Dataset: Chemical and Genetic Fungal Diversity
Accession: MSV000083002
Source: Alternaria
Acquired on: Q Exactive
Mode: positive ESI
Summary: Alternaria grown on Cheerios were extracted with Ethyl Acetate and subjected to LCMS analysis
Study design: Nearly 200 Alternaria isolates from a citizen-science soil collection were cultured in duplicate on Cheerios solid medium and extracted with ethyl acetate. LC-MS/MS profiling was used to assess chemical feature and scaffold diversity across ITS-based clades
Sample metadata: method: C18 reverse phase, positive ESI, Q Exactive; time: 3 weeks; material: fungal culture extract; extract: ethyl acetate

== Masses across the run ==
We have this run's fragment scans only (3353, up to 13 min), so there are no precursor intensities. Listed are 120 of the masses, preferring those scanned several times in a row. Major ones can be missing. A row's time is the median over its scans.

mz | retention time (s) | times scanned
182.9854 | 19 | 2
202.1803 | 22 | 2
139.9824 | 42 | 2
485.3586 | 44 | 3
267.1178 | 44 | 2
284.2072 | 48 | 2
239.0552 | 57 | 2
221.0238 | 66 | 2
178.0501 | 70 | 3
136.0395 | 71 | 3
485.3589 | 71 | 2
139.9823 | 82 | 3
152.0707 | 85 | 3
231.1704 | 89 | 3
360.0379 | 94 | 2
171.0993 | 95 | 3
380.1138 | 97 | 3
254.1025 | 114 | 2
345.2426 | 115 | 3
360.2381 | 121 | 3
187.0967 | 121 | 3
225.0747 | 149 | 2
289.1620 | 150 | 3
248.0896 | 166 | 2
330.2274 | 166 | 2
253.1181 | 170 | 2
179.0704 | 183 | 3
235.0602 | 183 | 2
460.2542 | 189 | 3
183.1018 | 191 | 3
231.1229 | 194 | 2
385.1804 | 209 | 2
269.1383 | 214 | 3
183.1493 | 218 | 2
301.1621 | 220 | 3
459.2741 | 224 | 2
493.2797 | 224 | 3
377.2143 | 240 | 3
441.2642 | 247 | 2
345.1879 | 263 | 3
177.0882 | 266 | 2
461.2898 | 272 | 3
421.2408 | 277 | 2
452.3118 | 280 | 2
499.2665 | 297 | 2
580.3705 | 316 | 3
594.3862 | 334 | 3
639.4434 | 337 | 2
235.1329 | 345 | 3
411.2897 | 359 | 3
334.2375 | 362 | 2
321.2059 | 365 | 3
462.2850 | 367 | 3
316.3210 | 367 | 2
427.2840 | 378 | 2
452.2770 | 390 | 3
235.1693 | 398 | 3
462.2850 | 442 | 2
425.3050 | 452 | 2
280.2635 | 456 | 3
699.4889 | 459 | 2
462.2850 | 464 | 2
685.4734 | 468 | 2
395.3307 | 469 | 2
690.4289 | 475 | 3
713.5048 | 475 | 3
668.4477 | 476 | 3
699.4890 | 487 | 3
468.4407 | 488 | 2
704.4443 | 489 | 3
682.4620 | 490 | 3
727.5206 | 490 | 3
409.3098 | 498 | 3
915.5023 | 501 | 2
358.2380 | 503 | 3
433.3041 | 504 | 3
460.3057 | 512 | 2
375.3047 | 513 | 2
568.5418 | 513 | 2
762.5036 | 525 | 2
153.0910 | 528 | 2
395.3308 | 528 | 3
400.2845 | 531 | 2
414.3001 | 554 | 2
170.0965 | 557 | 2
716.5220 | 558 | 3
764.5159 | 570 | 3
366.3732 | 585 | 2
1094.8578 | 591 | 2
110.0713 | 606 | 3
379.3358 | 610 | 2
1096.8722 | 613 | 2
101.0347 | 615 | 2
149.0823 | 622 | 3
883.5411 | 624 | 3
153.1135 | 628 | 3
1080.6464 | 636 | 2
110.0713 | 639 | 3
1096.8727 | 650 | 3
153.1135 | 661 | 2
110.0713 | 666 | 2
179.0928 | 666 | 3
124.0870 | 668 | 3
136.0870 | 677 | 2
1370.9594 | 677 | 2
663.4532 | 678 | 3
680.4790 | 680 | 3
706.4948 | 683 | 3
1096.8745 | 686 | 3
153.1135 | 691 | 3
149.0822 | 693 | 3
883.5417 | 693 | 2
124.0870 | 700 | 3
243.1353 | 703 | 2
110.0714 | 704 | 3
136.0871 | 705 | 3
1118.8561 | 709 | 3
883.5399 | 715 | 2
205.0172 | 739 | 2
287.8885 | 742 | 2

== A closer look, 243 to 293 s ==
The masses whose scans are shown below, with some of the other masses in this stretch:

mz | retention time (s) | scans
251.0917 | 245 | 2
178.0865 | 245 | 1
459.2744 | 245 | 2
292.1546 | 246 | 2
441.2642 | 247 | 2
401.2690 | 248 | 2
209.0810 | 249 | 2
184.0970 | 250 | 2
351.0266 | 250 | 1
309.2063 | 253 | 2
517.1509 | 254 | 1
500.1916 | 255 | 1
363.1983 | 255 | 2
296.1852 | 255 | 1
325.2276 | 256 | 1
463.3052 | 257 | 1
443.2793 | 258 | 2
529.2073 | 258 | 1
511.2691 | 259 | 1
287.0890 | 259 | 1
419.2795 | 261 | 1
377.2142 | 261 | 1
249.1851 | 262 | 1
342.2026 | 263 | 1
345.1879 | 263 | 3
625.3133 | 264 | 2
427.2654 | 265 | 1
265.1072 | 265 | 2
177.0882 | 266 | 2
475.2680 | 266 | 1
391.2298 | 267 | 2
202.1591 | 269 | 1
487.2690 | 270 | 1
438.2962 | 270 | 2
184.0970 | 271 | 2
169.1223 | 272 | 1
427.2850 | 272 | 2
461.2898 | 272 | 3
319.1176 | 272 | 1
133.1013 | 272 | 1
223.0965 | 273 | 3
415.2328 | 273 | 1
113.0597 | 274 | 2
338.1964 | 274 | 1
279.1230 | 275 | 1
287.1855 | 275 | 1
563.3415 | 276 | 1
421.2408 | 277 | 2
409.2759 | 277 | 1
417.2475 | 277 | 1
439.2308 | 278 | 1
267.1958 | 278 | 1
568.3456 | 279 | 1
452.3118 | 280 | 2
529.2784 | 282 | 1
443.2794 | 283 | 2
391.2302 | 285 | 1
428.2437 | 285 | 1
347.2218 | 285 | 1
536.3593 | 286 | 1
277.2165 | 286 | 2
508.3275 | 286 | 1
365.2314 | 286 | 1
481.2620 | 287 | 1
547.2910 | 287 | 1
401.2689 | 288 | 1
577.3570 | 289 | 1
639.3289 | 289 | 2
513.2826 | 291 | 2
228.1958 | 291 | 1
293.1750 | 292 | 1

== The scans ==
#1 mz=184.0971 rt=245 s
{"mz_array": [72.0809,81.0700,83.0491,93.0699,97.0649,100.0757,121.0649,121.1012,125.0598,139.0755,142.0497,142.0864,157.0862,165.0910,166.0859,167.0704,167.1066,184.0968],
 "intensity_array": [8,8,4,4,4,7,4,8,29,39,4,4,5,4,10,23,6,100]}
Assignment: Ion formula C9H14NO3+; adduct and structure open.
Fragment ions:
  72.0809 C4H10N+
  81.0700 C6H9+
  83.0491 C5H7O+
  93.0699 C7H9+ loss of C2H5NO3
  97.0649 C6H9O+ loss of C3H5NO2
  100.0757 C5H10NO+ loss of C4H4O2
  121.0649 C8H9O+ loss of CH5NO2
  125.0598 C7H9O2+ loss of C2H5NO
  139.0755 C8H11O2+ loss of CH3NO
  142.0497 C6H8NO3+ loss of C3H6
  142.0864 C7H12NO2+ loss of C2H2O
  157.0862 C8H13O3+ loss of HCN
  166.0859 C9H12NO2+ loss of H2O
  167.0704 C9H11O3+ loss of NH3
  184.0968 C9H14NO3+ precursor

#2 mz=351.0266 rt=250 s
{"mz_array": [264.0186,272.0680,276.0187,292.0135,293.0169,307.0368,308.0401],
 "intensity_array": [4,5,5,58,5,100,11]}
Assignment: Tentative composition C16H12ClO7+.
Fragment ions:
  292.0135 C14H9ClO5+•
  307.0368 C15H12ClO5+ loss of CO2

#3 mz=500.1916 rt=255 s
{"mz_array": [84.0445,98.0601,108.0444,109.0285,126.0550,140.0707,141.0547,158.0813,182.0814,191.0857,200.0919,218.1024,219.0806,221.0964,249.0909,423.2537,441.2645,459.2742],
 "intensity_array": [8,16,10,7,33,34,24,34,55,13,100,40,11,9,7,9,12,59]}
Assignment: [M+H]+ of C26H29NO9; probably COCC1OC(OC2OC(=O)C(C(O)c3ccccc3)=C2c2ccccc2)C(NC(C)=O)C(O)C1O or a near isomer. Likely class: Organooxygen compounds.
Fragment ions:
  84.0445 C4H6NO+
  98.0601 C5H8NO+
  108.0444 C6H6NO+
  109.0285 C6H5O2+
  126.0550 C6H8NO2+
  140.0707 C7H10NO2+
  141.0547 C7H9O3+
  158.0813 C7H12NO3+
  182.0814 C9H12NO3+
  191.0857 C15H11+
  200.0919 C9H14NO4+
  218.1024 C9H16NO5+
  219.0806 C16H11O+
  221.0964 C16H13O+
  249.0909 C17H13O2+
Possible structures for C26H29NO9 [M+H]+ (probability):
  COCC1OC(OC2OC(=O)C(C(O)c3ccccc3)=C2c2ccccc2)C(NC(C)=O)C(O)C1O: 0.42
  Malfilamentoside B, COCC1OC(OC2OC(=O)C(c3ccccc3)=C2C(O)c2ccccc2)C(NC(C)=O)C(O)C1O: 0.16
  none of these: 0.42

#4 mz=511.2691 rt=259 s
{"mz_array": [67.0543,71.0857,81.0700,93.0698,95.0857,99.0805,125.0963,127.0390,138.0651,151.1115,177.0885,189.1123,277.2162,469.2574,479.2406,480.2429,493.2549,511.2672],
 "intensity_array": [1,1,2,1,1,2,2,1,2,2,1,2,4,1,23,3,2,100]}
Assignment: Tentative composition C30H39O7+.

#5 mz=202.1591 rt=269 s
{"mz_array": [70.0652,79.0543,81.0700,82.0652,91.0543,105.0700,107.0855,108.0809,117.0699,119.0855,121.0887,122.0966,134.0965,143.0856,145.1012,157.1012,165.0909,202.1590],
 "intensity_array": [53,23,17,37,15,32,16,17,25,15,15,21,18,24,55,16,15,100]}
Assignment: Ion formula C14H20N+; adduct and structure open.
Fragment ions:
  70.0652 C4H8N+
  79.0543 C6H7+
  81.0700 C6H9+
  82.0652 C5H8N+
  91.0543 C7H7+
  105.0700 C8H9+ loss of C6H11N
  107.0855 C8H11+ loss of C6H9N
  108.0809 C7H10N+ loss of C7H10
  117.0699 C9H9+ loss of C5H11N
  119.0855 C9H11+ loss of C5H9N
  121.0887 C8H11N+•
  122.0966 C8H12N+ loss of C6H8
  134.0965 C9H12N+ loss of C5H8
  143.0856 C11H11+ loss of C3H9N
  145.1012 C11H13+ loss of C3H7N
  157.1012 C12H13+ loss of C2H7N
  202.1590 C14H20N+ precursor

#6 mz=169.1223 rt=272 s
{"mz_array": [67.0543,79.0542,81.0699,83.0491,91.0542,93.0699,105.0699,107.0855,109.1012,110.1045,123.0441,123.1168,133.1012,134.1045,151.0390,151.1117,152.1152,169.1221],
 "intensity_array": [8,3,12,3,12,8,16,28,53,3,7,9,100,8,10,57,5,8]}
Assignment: Ion formula C10H17O2+; adduct and structure open. Likely class: Lactones.
Fragment ions:
  67.0543 C5H7+
  81.0699 C6H9+ loss of C4H8O2
  91.0542 C7H7+
  93.0699 C7H9+ loss of C3H8O2
  105.0699 C8H9+
  107.0855 C8H11+ loss of C2H6O2
  109.1012 C8H13+ loss of C2H4O2
  123.1168 C9H15+ loss of CH2O2
  133.1012 C10H13+ loss of 2 H2O
  151.1117 C10H15O+ loss of H2O
  169.1221 C10H17O2+ precursor

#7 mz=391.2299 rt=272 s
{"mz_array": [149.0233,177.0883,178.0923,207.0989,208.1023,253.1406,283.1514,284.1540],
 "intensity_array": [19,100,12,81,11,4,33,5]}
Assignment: Level 2: Hexa(methoxymethyl)melamine | C15H30N6O6 | [M+H]+ | COCN(COC)c1nc(N(COC)COC)nc(N(COC)COC)n1 No standard was run, so an isomer is possible. Compound class: Organic nitrogen compounds / Organonitrogen compounds.
Fragment ions:
  177.0883 C7H9N6+
  207.0989 C8H11N6O+

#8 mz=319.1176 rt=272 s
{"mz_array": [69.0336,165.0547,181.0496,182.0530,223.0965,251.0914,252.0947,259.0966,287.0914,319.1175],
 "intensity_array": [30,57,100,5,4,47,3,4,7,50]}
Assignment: Neutral formula C17H18O6 ([M+H]+); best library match Dechlorogriseofulvin, SMILES COC1=CC(=O)CC(C)C12Oc1cc(OC)cc(OC)c1C2=O. No standard was run, so an isomer is possible. Compound class: Organoheterocyclic compounds > Benzofurans.
Fragment ions:
  69.0336 C4H5O+
  165.0547 C9H9O3+
  181.0496 C9H9O4+
  223.0965 C12H15O4+ loss of C5H4O2
  251.0914 C13H15O5+ loss of C4H4O
  259.0966 C15H15O4+ loss of C2H4O2
  287.0914 C16H15O5+ loss of CH4O
  319.1175 C17H19O6+ precursor

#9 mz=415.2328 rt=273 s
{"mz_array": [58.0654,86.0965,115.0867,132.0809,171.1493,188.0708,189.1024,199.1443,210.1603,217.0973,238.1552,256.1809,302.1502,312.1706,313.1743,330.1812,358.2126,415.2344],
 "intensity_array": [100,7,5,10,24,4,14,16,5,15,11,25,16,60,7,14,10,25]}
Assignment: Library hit: Tentoxin; C22H30N4O4; [M+H]+; CC(C)CC1NC(=O)C(C)N(C)C(=O)CNC(=O)C(=Cc2ccccc2)N(C)C1=O. Stereochemistry is not determined. Belongs to Carboxylic acids and derivatives.
Fragment ions:
  58.0654 C3H8N+
  86.0965 C5H12N+
  115.0867 C5H11N2O+
  132.0809 C9H10N+
  171.1493 C9H19N2O+
  188.0708 C11H10NO2+
  189.1024 C11H13N2O+
  199.1443 C10H19N2O2+
  210.1603 C11H20N3O+
  217.0973 C12H13N2O2+
  238.1552 C12H20N3O2+
  256.1809 C16H22N3+
  302.1502 C16H20N3O3+
  312.1706 C18H22N3O2+
  330.1812 C18H24N3O3+ loss of C4H7NO
  358.2126 C20H28N3O3+ loss of C2H3NO
  415.2344 C22H31N4O4+ precursor

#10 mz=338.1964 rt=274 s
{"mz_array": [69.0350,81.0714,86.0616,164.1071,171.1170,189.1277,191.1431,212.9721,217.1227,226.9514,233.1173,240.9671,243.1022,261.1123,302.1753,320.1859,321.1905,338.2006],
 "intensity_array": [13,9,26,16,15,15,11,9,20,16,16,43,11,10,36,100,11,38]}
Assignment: Ion formula C18H28NO5+; adduct and structure open.
Fragment ions:
  164.1071 C10H14NO+
  171.1170 C13H15+
  189.1277 C13H17O+
  191.1431 C13H19O+
  217.1227 C14H17O2+
  233.1173 C14H17O3+
  243.1022 C15H15O3+
  261.1123 C15H17O4+
  302.1753 C18H24NO3+ loss of 2 H2O
  320.1859 C18H26NO4+ loss of H2O

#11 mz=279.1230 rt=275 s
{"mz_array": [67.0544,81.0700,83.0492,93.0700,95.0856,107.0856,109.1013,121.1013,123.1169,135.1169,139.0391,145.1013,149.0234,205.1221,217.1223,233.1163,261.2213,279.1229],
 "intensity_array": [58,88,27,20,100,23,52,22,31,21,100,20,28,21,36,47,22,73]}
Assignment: Best formula C15H18O5 as [M+H]+; not identified further.
Fragment ions:
  67.0544 C5H7+
  81.0700 C6H9+
  83.0492 C5H7O+
  93.0700 C7H9+
  95.0856 C7H11+
  107.0856 C8H11+
  109.1013 C8H13+
  121.1013 C9H13+
  123.1169 C9H15+
  135.1169 C10H15+
  139.0391 C7H7O3+
  145.1013 C11H13+
  149.0234 C8H5O3+
  205.1221 C13H17O2+ loss of C2H2O3
  217.1223 C14H17O2+ loss of CH2O3
  233.1163 C14H17O3+ loss of CH2O2
  279.1229 C15H19O5+ precursor

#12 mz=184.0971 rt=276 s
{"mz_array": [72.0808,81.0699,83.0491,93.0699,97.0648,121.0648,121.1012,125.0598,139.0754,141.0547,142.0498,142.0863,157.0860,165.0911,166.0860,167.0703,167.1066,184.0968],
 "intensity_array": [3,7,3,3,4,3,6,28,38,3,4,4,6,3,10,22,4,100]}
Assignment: Likely formula C9H13NO3 ([M+H]+, ion C9H14NO3+).
Fragment ions:
  72.0808 C4H10N+
  81.0699 C6H9+
  83.0491 C5H7O+
  93.0699 C7H9+ loss of C2H5NO3
  97.0648 C6H9O+ loss of C3H5NO2
  121.0648 C8H9O+ loss of CH5NO2
  125.0598 C7H9O2+ loss of C2H5NO
  139.0754 C8H11O2+ loss of CH3NO
  141.0547 C7H9O3+ loss of C2H5N
  142.0498 C6H8NO3+ loss of C3H6
  142.0863 C7H12NO2+ loss of C2H2O
  157.0860 C8H13O3+ loss of HCN
  166.0860 C9H12NO2+ loss of H2O
  167.0703 C9H11O3+ loss of NH3
  184.0968 C9H14NO3+ precursor
Possible structures for C9H13NO3 [M+H]+ (probability):
  3-Aipta, CC(=O)C1=C(O)C(C(C)C)NC1=O: 0.20
  none of these: 0.80

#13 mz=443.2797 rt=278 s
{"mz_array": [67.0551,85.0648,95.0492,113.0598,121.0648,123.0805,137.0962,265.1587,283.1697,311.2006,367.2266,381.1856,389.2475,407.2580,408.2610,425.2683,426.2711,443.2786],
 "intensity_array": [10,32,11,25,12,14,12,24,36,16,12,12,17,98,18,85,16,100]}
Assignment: Ion formula C27H39O5+; adduct and structure open.
Fragment ions:
  67.0551 C5H7+
  85.0648 C5H9O+
  95.0492 C6H7O+
  113.0598 C6H9O2+
  121.0648 C8H9O+
  123.0805 C8H11O+
  137.0962 C9H13O+
  265.1587 C19H21O+
  283.1697 C19H23O2+
  311.2006 C21H27O2+
  367.2266 C24H31O3+ loss of C3H8O2
  389.2475 C27H33O2+ loss of 3 H2O
  407.2580 C27H35O3+ loss of 2 H2O
  425.2683 C27H37O4+ loss of H2O
  443.2786 C27H39O5+ precursor

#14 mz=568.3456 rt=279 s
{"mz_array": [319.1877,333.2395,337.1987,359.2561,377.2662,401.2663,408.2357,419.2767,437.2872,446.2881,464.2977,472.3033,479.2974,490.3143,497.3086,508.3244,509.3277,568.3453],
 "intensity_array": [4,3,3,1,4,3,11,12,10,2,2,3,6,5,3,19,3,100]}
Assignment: Likely formula C28H51NO9 ([M+Na]+, ion C28H51NNaO9+).
Fragment ions:
  319.1877 C17H28NaO4+
  333.2395 C19H34NaO3+
  337.1987 C17H30NaO5+
  359.2561 C21H36NaO3+
  377.2662 C21H38NaO4+
  401.2663 C23H38NaO4+
  408.2357 C20H35NNaO6+
  419.2767 C23H40NaO5+
  437.2872 C23H42NaO6+
  446.2881 C24H41NNaO5+
  464.2977 C24H43NNaO6+
  479.2974 C25H44NaO7+ loss of C3H7NO2
  490.3143 C26H45NNaO6+ loss of C2H6O3
  497.3086 C25H46NaO8+ loss of C3H5NO
  508.3244 C26H47NNaO7+ loss of C2H4O2
  568.3453 C28H51NNaO9+ precursor
Possible structures for C28H51NO9 [M+Na]+ (probability):
  Thermolide A, CC(=O)OC(CC(C)O)C(C)C(O)C(C)CC(C)C1OC(=O)C(C)NC(=O)CC(O)CC(O)C(C)CC1C: 0.09
  Thermolide B, CC(=O)OC(C)CC(O)C(C)C(O)C(C)CC(C)C1OC(=O)C(C)NC(=O)CC(O)CC(O)C(C)CC1C: 0.06
  none of these: 0.85

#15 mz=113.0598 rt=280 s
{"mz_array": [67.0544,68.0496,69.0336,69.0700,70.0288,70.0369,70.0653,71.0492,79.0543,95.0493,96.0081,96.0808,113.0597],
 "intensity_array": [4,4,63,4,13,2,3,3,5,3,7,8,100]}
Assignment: Ion formula C6H9O2+; adduct and structure open.
Fragment ions:
  67.0544 C5H7+ loss of CH2O2
  69.0336 C4H5O+ loss of C2H4O
  69.0700 C5H9+ loss of CO2
  95.0493 C6H7O+ loss of H2O
  113.0597 C6H9O2+ precursor
Possible structures for C6H10O3 [M+H-H2O]+ (probability):
  (Hydroxyethyl)methacrylate, C=C(C)C(=O)OCCO: 0.39
  none of these: 0.61

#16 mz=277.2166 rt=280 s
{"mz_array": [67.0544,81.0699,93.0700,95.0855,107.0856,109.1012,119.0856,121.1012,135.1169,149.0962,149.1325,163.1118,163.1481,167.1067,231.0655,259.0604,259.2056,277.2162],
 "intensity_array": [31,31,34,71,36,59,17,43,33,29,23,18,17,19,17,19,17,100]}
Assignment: Ion formula C18H29O2+; adduct and structure open. Likely class: Fatty Acyls.
Fragment ions:
  67.0544 C5H7+
  81.0699 C6H9+
  93.0700 C7H9+
  95.0855 C7H11+
  107.0856 C8H11+
  109.1012 C8H13+
  119.0856 C9H11+
  121.1012 C9H13+
  135.1169 C10H15+
  149.0962 C10H13O+
  149.1325 C11H17+
  163.1118 C11H15O+
  163.1481 C12H19+
  167.1067 C10H15O2+
  259.2056 C18H27O+ loss of H2O
  277.2162 C18H29O2+ precursor

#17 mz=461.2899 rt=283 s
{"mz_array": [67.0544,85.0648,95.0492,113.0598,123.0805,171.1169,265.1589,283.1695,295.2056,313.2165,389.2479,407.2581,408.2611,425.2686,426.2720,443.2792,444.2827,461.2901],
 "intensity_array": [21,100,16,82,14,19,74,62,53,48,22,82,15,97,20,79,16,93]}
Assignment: Ion formula C27H41O6+; adduct and structure open.
Fragment ions:
  67.0544 C5H7+
  85.0648 C5H9O+
  95.0492 C6H7O+
  113.0598 C6H9O2+
  123.0805 C8H11O+
  171.1169 C13H15+
  283.1695 C19H23O2+
  295.2056 C21H27O+
  313.2165 C21H29O2+
  389.2479 C27H33O2+
  407.2581 C27H35O3+ loss of 3 H2O
  425.2686 C27H37O4+ loss of 2 H2O
  443.2792 C27H39O5+ loss of H2O
  461.2901 C27H41O6+ precursor

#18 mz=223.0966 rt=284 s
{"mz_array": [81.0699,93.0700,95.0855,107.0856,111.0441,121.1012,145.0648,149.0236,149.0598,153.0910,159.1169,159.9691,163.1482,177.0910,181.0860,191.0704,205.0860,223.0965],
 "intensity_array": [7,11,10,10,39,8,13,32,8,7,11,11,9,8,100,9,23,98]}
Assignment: Ion formula C12H15O4+; adduct and structure open.
Fragment ions:
  81.0699 C6H9+
  93.0700 C7H9+
  95.0855 C7H11+
  107.0856 C8H11+
  111.0441 C6H7O2+
  121.1012 C9H13+
  145.0648 C10H9O+ loss of C2H6O3
  149.0236 C8H5O3+ loss of C4H10O
  149.0598 C9H9O2+ loss of C3H6O2
  153.0910 C9H13O2+ loss of C3H2O2
  177.0910 C11H13O2+ loss of CH2O2
  181.0860 C10H13O3+ loss of C2H2O
  191.0704 C11H11O3+ loss of CH4O
  205.0860 C12H13O3+ loss of H2O
  223.0965 C12H15O4+ precursor

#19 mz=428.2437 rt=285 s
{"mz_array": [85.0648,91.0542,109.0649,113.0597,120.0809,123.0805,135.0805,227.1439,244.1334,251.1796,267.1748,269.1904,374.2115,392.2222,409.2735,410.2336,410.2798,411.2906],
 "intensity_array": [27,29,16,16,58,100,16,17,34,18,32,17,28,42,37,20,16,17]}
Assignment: Ion formula C25H34NO5+; adduct and structure open.
Fragment ions:
  85.0648 C5H9O+
  91.0542 C7H7+
  109.0649 C7H9O+
  113.0597 C6H9O2+
  120.0809 C8H10N+
  123.0805 C8H11O+
  135.0805 C9H11O+
  227.1439 C16H19O+
  244.1334 C15H18NO2+
  251.1796 C19H23+
  267.1748 C19H23O+
  269.1904 C19H25O+
  374.2115 C25H28NO2+ loss of 3 H2O
  392.2222 C25H30NO3+ loss of 2 H2O
  410.2336 C25H32NO4+ loss of H2O

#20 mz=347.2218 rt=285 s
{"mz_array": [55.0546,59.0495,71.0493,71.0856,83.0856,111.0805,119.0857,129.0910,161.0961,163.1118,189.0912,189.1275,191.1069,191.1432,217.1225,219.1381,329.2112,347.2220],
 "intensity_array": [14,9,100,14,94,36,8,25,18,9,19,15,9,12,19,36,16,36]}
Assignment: Ion formula C21H31O4+; adduct and structure open.
Fragment ions:
  55.0546 C4H7+
  59.0495 C3H7O+
  71.0493 C4H7O+
  71.0856 C5H11+
  83.0856 C6H11+
  111.0805 C7H11O+
  119.0857 C9H11+
  129.0910 C7H13O2+
  161.0961 C11H13O+
  163.1118 C11H15O+
  189.0912 C12H13O2+
  189.1275 C13H17O+
  191.1069 C12H15O2+
  191.1432 C13H19O+
  217.1225 C14H17O2+
  219.1381 C14H19O2+
  329.2112 C21H29O3+ loss of H2O
  347.2220 C21H31O4+ precursor

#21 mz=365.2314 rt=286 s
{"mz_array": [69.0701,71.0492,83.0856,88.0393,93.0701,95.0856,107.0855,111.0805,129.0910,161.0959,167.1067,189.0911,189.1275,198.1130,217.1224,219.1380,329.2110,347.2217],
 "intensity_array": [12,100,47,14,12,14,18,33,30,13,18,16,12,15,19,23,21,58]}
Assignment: Ion formula C21H33O5+; adduct and structure open.
Fragment ions:
  69.0701 C5H9+
  71.0492 C4H7O+
  83.0856 C6H11+
  93.0701 C7H9+
  95.0856 C7H11+
  107.0855 C8H11+
  111.0805 C7H11O+
  129.0910 C7H13O2+
  161.0959 C11H13O+
  167.1067 C10H15O2+
  189.0911 C12H13O2+
  189.1275 C13H17O+
  217.1224 C14H17O2+
  219.1380 C14H19O2+
  329.2110 C21H29O3+ loss of 2 H2O
  347.2217 C21H31O4+ loss of H2O

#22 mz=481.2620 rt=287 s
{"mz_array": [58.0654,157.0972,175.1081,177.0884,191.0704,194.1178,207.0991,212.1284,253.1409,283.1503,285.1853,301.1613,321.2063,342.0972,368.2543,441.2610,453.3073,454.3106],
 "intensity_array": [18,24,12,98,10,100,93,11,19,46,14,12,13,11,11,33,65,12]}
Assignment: Small ions: 157.0972 C7H13N2O2+, 58.0654 C3H8N+.

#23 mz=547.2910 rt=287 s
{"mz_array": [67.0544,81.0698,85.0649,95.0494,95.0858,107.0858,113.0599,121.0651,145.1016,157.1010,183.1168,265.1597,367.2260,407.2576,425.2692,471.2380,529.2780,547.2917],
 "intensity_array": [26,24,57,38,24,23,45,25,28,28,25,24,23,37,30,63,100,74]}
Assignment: Ion formula C30H43O9+; adduct and structure open.
Fragment ions:
  67.0544 C5H7+
  81.0698 C6H9+
  85.0649 C5H9O+
  95.0494 C6H7O+
  95.0858 C7H11+
  107.0858 C8H11+
  113.0599 C6H9O2+
  121.0651 C8H9O+
  145.1016 C11H13+
  157.1010 C12H13+
  183.1168 C14H15+
  265.1597 C19H21O+
  367.2260 C24H31O3+
  407.2576 C27H35O3+
  425.2692 C27H37O4+
  471.2380 C27H35O7+ loss of C3H8O2
  529.2780 C30H41O8+ loss of H2O
  547.2917 C30H43O9+ precursor

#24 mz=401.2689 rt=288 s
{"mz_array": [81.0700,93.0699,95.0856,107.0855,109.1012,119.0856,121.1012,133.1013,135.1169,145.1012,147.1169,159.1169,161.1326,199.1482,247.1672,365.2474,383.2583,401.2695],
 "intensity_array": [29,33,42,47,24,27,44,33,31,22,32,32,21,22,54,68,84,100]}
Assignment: Ion formula C25H37O4+; adduct and structure open.
Fragment ions:
  81.0700 C6H9+
  93.0699 C7H9+
  95.0856 C7H11+
  107.0855 C8H11+
  109.1012 C8H13+
  119.0856 C9H11+
  121.1012 C9H13+
  133.1013 C10H13+
  135.1169 C10H15+
  145.1012 C11H13+
  147.1169 C11H15+
  159.1169 C12H15+
  161.1326 C12H17+
  199.1482 C15H19+
  365.2474 C25H33O2+ loss of 2 H2O
  383.2583 C25H35O3+ loss of H2O
  401.2695 C25H37O4+ precursor

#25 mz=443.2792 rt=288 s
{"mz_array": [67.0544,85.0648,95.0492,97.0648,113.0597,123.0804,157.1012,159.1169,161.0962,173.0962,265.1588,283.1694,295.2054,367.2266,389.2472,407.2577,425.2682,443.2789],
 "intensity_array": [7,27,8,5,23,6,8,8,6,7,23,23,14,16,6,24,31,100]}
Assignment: Ion formula C27H39O5+; adduct and structure open.
Fragment ions:
  67.0544 C5H7+
  85.0648 C5H9O+
  95.0492 C6H7O+
  97.0648 C6H9O+
  113.0597 C6H9O2+
  123.0804 C8H11O+
  157.1012 C12H13+
  159.1169 C12H15+
  161.0962 C11H13O+
  173.0962 C12H13O+
  265.1588 C19H21O+
  283.1694 C19H23O2+
  295.2054 C21H27O+
  367.2266 C24H31O3+ loss of C3H8O2
  389.2472 C27H33O2+ loss of 3 H2O
  407.2577 C27H35O3+ loss of 2 H2O
  425.2682 C27H37O4+ loss of H2O
  443.2789 C27H39O5+ precursor

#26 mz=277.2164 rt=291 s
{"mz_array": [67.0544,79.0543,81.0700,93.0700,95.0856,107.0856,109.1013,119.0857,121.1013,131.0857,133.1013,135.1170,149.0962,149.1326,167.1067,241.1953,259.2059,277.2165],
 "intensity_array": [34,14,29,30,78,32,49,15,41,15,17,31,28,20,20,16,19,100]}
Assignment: Ion formula C18H29O2+; adduct and structure open. Likely class: Fatty Acyls.
Fragment ions:
  67.0544 C5H7+
  79.0543 C6H7+
  81.0700 C6H9+
  93.0700 C7H9+
  95.0856 C7H11+
  107.0856 C8H11+
  109.1013 C8H13+
  119.0857 C9H11+
  121.1013 C9H13+
  131.0857 C10H11+
  133.1013 C10H13+
  135.1170 C10H15+
  149.0962 C10H13O+
  149.1326 C11H17+
  167.1067 C10H15O2+
  241.1953 C18H25+ loss of 2 H2O
  259.2059 C18H27O+ loss of H2O
  277.2165 C18H29O2+ precursor

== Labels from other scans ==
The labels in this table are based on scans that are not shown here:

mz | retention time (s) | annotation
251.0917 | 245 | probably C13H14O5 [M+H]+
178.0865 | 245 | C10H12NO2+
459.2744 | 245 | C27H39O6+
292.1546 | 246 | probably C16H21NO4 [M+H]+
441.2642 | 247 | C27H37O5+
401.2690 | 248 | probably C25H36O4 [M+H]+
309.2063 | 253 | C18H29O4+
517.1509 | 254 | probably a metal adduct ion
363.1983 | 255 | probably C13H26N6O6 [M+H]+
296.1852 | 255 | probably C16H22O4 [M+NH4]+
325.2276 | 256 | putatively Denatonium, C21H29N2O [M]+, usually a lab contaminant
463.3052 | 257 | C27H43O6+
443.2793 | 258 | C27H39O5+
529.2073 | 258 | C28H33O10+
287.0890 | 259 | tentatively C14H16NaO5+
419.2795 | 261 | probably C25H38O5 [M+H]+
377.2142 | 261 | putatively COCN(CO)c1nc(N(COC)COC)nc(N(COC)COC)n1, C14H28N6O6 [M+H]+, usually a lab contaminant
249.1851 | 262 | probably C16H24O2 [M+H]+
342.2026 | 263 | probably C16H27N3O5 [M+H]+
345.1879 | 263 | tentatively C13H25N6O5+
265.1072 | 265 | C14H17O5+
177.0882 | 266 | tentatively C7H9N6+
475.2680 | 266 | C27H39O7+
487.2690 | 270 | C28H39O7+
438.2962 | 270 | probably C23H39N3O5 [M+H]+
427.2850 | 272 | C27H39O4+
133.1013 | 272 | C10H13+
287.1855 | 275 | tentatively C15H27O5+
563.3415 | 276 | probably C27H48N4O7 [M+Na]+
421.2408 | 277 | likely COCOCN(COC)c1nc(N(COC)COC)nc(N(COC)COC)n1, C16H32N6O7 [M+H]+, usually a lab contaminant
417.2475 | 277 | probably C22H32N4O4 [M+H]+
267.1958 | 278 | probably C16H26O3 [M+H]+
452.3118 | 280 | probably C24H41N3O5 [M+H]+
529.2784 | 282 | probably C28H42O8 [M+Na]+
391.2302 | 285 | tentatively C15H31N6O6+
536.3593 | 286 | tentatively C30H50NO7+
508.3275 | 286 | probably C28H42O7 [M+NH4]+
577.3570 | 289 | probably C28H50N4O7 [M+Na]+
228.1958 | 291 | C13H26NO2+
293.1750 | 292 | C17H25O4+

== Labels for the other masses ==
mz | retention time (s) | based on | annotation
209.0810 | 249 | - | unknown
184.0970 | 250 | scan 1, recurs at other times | C9H14NO3+ (perhaps background, or a peak's tail)
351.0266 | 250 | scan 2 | tentatively C16H12ClO7+
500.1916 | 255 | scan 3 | likely COCC1OC(OC2OC(=O)C(C(O)c3ccccc3)=C2c2ccccc2)C(NC(C)=O)C(O)C1O or an isomer, C26H29NO9 [M+H]+
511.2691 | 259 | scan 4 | tentatively C30H39O7+
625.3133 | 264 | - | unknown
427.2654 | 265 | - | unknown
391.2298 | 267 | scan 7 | putatively Hexa(methoxymethyl)melamine, C15H30N6O6 [M+H]+, usually a lab contaminant
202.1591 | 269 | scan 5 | C14H20N+
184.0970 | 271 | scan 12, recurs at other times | probably C9H13NO3 [M+H]+ (perhaps background, or a peak's tail)
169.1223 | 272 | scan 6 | C10H17O2+
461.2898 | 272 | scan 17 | C27H41O6+
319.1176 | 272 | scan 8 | putatively Dechlorogriseofulvin, C17H18O6 [M+H]+
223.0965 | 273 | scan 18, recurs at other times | C12H15O4+ (perhaps background, or a peak's tail)
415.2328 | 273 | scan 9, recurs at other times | putatively Tentoxin or an isomer, C22H30N4O4 [M+H]+ (perhaps background, or a peak's tail)
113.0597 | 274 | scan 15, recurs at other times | C6H9O2+ (perhaps background, or a peak's tail)
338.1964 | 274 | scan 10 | C18H28NO5+
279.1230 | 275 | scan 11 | probably C15H18O5 [M+H]+
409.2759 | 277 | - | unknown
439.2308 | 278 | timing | probably [M+Na]+ of the molecule that gives 417.2475 (C22H32N4O4)
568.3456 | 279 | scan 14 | probably C28H51NO9 [M+Na]+
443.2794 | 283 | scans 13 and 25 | C27H39O5+
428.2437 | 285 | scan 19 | C25H34NO5+
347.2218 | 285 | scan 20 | C21H31O4+
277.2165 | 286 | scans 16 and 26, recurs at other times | C18H29O2+ (perhaps background, or a peak's tail)
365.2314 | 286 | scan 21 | C21H33O5+
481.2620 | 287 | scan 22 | unknown
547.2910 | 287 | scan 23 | C30H43O9+
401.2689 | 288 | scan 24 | C25H37O4+
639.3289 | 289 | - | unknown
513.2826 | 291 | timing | probably [M+Na]+ of the molecule that gives 508.3275 (C28H42O7)

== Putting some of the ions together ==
- At 277 s, 2 masses probably come from one molecule, C22H32N4O4: 417.2475 [M+H]+ and 439.2308 [M+Na]+.
- At 286 s, 2 masses probably come from one molecule, C28H42O7: 508.3275 [M+NH4]+ and 513.2826 [M+Na]+.